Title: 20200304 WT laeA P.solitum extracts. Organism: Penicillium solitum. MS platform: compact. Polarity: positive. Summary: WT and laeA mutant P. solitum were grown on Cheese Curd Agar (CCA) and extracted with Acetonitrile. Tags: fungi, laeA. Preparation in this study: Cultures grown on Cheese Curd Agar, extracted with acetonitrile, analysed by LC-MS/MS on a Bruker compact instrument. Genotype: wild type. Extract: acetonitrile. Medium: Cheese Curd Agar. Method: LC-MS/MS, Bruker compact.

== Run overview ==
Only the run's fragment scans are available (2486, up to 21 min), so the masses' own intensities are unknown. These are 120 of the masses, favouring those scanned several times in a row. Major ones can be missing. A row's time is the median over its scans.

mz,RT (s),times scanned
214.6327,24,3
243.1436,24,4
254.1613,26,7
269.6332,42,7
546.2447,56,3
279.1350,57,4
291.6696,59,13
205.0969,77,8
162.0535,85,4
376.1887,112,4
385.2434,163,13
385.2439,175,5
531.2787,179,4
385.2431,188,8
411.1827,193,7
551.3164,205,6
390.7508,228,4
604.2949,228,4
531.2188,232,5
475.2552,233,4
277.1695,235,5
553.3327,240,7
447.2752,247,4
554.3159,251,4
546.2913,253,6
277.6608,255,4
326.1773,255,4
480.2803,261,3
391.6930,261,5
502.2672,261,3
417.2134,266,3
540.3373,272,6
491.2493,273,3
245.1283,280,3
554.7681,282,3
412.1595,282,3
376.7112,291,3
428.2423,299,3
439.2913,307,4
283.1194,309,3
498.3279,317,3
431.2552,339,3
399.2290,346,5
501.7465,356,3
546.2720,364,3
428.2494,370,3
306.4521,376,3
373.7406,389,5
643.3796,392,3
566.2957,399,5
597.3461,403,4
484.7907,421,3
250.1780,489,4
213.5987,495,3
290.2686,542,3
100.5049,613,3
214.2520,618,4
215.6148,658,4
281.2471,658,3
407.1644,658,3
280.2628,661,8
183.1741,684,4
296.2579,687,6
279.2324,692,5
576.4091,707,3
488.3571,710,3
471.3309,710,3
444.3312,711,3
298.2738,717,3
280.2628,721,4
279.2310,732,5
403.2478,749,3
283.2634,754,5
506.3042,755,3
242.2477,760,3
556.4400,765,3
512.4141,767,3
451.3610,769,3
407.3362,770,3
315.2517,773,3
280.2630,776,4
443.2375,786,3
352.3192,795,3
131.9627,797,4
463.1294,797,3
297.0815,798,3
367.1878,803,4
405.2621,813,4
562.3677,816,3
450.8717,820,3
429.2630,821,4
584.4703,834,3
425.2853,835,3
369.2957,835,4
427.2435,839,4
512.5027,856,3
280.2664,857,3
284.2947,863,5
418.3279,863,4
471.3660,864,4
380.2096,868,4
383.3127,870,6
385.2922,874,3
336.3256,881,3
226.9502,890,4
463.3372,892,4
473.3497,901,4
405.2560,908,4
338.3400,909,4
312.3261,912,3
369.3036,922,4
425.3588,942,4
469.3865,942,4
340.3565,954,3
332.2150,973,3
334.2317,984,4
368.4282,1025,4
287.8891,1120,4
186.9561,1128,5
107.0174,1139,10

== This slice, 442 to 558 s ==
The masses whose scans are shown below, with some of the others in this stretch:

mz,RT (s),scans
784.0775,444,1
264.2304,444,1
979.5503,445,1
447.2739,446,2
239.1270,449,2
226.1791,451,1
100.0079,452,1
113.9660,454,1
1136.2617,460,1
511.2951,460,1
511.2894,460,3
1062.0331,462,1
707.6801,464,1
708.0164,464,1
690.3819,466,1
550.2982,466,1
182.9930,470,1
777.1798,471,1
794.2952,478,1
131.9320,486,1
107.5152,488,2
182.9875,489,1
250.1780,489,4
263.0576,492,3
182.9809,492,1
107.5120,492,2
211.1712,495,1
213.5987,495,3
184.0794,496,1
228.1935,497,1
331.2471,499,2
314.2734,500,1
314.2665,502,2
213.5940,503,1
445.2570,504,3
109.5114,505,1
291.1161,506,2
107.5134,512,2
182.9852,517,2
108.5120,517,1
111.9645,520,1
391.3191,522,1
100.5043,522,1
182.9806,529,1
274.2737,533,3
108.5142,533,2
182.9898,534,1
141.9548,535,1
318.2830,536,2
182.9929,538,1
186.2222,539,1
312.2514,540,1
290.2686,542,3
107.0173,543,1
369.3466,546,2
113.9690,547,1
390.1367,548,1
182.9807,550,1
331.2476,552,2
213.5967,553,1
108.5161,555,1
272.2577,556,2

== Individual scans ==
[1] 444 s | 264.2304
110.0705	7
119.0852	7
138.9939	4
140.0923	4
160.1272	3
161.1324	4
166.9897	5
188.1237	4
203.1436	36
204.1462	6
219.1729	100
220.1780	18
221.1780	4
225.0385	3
The ion is C17H30NO+. Confidence 1.00. Likely class: Benzene and substituted derivatives.
Peaks: 219.1729 C15H23O+ loss of C2H7N | 161.1324 C12H17+ | 119.0852 C9H11+

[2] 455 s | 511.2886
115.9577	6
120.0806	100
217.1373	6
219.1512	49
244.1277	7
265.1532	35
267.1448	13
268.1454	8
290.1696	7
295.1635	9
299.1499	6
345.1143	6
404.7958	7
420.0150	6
Tentatively Bilaid A, CC(C)C(NC(=O)C(N)Cc1ccccc1)C(=O)NC(C(=O)NC(Cc1ccccc1)C(=O)O)C(C)C or a related isomer (C28H38N4O5, [M+H]+). This scan alone may not settle the call. Confidence 0.58.
Peaks: 299.1499 C16H19N4O2+ | 295.1635 C15H23N2O4+ | 290.1696 C12H24N3O5+ | 268.1454 C16H18N3O+ | 267.1448 C12H19N4O3+ | 244.1277 C10H18N3O4+ | 219.1512 C13H19N2O+ | 120.0806 C8H10N+

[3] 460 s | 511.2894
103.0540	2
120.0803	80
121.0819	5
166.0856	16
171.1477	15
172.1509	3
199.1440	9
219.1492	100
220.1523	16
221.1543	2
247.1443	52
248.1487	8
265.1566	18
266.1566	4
Tentatively Bilaid A, CC(C)C(NC(=O)C(N)Cc1ccccc1)C(=O)NC(C(=O)NC(Cc1ccccc1)C(=O)O)C(C)C or a related isomer (C28H38N4O5, [M+H]+). Confidence 0.70.
Peaks: 266.1566 C18H20NO+ | 247.1443 C14H19N2O2+ | 219.1492 C13H19N2O+ | 199.1440 C10H19N2O2+ | 171.1477 C9H19N2O+ | 166.0856 C9H12NO2+ | 120.0803 C8H10N+

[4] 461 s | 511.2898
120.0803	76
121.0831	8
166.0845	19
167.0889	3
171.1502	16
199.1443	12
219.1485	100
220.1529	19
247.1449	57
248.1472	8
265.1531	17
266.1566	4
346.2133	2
Tentatively Bilaid A, CC(C)C(NC(=O)C(N)Cc1ccccc1)C(=O)NC(C(=O)NC(Cc1ccccc1)C(=O)O)C(C)C or a related isomer (C28H38N4O5, [M+H]+). Confidence 0.70.
Peaks: 247.1449 C14H19N2O2+ | 219.1485 C13H19N2O+ | 199.1443 C10H19N2O2+ | 171.1502 C9H19N2O+ | 120.0803 C8H10N+

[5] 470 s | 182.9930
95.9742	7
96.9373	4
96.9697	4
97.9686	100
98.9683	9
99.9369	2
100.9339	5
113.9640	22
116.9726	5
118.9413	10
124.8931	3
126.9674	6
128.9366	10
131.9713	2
Reads as inorganic or metal-containing ion. Confidence 0.80.

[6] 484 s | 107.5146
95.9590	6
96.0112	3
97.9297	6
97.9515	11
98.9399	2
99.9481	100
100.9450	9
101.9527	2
Reads as inorganic or metal-containing ion. Confidence 0.80.

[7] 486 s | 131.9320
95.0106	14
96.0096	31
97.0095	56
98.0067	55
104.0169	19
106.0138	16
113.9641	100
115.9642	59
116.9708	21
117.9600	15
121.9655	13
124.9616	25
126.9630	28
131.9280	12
Reads as inorganic or metal-containing ion. This scan alone may not settle the call. Confidence 0.77.

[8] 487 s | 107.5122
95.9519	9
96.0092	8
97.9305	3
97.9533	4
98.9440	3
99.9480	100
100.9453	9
Reads as inorganic or metal-containing ion. Confidence 0.80.

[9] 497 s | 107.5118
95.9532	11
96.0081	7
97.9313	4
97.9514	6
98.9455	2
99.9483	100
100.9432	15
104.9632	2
Reads as inorganic or metal-containing ion. Confidence 0.80.

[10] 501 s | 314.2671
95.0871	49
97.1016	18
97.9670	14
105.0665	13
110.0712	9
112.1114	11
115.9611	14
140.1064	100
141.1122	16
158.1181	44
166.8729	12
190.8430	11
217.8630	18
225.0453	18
Tentative composition C18H36NO3+. Confidence 0.69.
Peaks: 158.1181 C8H16NO2+ | 140.1064 C8H14NO+ | 112.1114 C7H14N+ | 97.1016 C7H13+ | 95.0871 C7H11+

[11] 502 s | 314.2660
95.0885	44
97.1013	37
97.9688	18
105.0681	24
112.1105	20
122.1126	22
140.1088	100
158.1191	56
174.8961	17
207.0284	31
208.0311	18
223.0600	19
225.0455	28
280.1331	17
The ion is C18H36NO3+. This scan alone may not settle the call. Some main peaks are unassigned, so the spectrum may be mixed.

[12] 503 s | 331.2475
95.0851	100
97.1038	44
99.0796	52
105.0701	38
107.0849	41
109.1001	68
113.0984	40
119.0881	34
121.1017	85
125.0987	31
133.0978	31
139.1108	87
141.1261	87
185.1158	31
Likely formula C18H34O5 ([M+H]+, ion C18H35O5+). Confidence 0.91.
Peaks: 185.1158 C10H17O3+ | 141.1261 C9H17O+ | 139.1108 C9H15O+ | 121.1017 C9H13+ | 109.1001 C8H13+ | 107.0849 C8H11+ | 105.0701 C8H9+ | 99.0796 C6H11O+ | 95.0851 C7H11+

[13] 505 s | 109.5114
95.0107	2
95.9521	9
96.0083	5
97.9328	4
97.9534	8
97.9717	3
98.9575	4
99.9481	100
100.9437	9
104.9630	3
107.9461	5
Reads as inorganic or metal-containing ion. Confidence 0.80.

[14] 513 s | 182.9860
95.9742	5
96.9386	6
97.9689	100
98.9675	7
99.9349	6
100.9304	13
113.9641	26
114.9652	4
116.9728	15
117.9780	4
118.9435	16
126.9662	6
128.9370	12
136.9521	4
Reads as inorganic or metal-containing ion. Confidence 0.80.

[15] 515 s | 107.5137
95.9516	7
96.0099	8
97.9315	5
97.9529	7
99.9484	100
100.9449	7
Reads as inorganic or metal-containing ion. Confidence 0.80.

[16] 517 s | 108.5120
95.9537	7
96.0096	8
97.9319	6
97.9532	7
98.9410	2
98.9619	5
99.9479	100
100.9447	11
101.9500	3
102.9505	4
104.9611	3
Reads as inorganic or metal-containing ion. Confidence 0.80.

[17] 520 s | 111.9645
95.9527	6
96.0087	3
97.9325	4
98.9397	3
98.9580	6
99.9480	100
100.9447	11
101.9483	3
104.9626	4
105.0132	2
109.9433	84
Reads as inorganic or metal-containing ion. Confidence 0.80.

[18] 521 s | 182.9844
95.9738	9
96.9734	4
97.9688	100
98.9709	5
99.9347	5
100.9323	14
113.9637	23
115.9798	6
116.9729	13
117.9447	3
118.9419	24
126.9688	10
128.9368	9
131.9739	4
Reads as inorganic or metal-containing ion. Confidence 0.80.

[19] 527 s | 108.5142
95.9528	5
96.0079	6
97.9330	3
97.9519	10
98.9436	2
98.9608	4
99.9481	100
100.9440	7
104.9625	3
Reads as inorganic or metal-containing ion. Confidence 0.80.

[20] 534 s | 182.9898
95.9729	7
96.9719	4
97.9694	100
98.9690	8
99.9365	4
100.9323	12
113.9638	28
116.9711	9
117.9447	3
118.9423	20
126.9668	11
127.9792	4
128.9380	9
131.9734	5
Reads as inorganic or metal-containing ion. Confidence 0.80.

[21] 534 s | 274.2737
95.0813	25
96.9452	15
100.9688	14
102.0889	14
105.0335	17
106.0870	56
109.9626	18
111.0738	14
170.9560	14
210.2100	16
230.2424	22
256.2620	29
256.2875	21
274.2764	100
Tentative composition C16H36NO2+. Some main peaks are unassigned, so the spectrum may be mixed.

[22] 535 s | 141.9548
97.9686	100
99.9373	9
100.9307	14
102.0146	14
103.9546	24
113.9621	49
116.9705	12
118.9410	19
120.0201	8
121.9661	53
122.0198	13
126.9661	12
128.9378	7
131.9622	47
Reads as inorganic or metal-containing ion. Confidence 0.80.

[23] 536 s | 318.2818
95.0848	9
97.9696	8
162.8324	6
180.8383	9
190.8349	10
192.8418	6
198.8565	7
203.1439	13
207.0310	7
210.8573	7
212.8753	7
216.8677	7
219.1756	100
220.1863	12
Tentative composition C21H36NO+. This scan alone may not settle the call. Confidence 0.81.
Peaks: 219.1756 C15H23O+ loss of C6H13N | 203.1439 C14H19O+ | 95.0848 C7H11+

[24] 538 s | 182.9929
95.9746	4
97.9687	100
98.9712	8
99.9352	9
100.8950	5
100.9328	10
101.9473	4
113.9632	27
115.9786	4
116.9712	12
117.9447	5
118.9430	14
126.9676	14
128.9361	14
Reads as inorganic or metal-containing ion. Confidence 0.80.

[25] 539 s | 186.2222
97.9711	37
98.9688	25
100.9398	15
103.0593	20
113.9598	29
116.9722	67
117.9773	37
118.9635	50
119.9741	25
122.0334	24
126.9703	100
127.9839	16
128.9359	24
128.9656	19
Tentative composition C12H28N+. Some main peaks are unassigned, so the spectrum may be mixed.

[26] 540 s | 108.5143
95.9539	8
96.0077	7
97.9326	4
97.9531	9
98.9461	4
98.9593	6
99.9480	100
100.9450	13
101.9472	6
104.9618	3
Reads as inorganic or metal-containing ion. Confidence 0.80.

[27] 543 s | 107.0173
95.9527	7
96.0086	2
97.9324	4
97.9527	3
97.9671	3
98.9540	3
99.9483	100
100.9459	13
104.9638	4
Reads as inorganic or metal-containing ion. Confidence 0.80.

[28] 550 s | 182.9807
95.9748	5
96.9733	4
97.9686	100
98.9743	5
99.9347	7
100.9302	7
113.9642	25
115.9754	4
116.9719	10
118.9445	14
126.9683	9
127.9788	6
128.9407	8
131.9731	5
Reads as inorganic or metal-containing ion. Confidence 0.80.

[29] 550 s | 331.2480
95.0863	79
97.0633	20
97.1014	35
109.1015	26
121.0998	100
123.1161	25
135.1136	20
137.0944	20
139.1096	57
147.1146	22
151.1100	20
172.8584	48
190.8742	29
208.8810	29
Tentative composition C18H35O5+. This scan alone may not settle the call. Some main peaks are unassigned, so the spectrum may be mixed.

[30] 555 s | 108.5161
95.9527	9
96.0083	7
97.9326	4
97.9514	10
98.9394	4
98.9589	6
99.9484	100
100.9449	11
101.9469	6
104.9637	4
Reads as inorganic or metal-containing ion. Confidence 0.80.

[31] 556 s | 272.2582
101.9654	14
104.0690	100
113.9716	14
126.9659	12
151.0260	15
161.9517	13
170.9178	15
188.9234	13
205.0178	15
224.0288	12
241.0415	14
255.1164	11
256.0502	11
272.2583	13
Tentative composition C16H34NO2+. Some main peaks are unassigned, so the spectrum may be mixed.

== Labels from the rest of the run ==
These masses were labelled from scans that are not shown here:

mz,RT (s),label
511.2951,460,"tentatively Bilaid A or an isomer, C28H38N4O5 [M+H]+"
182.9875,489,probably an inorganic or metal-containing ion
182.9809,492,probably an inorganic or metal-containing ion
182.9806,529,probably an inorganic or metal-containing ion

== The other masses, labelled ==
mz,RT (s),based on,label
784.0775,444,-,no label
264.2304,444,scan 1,C17H30NO+
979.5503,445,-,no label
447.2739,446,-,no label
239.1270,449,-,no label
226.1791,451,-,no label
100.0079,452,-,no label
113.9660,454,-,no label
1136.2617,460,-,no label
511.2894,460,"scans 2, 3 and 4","tentatively Bilaid A or an isomer, C28H38N4O5 [M+H]+"
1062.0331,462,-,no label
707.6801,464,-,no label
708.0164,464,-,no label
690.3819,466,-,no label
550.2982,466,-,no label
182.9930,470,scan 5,probably an inorganic or metal-containing ion
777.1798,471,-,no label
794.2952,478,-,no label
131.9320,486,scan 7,probably an inorganic or metal-containing ion
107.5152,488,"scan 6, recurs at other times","probably an inorganic or metal-containing ion (perhaps background, or a peak's tail)"
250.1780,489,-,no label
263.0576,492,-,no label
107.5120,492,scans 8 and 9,probably an inorganic or metal-containing ion
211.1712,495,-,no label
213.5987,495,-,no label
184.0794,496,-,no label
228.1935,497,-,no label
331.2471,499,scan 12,probably C18H34O5 [M+H]+
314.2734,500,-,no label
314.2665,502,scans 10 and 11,tentatively C18H36NO3+
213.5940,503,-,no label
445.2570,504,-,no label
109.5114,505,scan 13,probably an inorganic or metal-containing ion
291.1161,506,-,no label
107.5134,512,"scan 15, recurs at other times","probably an inorganic or metal-containing ion (perhaps background, or a peak's tail)"
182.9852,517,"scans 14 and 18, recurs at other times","probably an inorganic or metal-containing ion (perhaps background, or a peak's tail)"
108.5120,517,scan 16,probably an inorganic or metal-containing ion
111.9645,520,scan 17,probably an inorganic or metal-containing ion
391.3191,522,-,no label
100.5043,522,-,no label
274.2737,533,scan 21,tentatively C16H36NO2+ (the spectrum may be mixed)
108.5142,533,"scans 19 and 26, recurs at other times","probably an inorganic or metal-containing ion (perhaps background, or a peak's tail)"
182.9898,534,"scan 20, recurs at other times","probably an inorganic or metal-containing ion (perhaps background, or a peak's tail)"
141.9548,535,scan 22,probably an inorganic or metal-containing ion
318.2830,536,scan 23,tentatively C21H36NO+
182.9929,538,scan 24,probably an inorganic or metal-containing ion
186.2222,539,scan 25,tentatively C12H28N+ (the spectrum may be mixed)
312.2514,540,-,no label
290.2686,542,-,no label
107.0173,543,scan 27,probably an inorganic or metal-containing ion
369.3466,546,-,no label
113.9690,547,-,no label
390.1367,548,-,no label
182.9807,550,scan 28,probably an inorganic or metal-containing ion
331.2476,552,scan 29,tentatively C18H35O5+ (the spectrum may be mixed)
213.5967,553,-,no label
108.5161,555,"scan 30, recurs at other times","probably an inorganic or metal-containing ion (perhaps background, or a peak's tail)"
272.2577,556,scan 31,tentatively C16H34NO2+ (the spectrum may be mixed)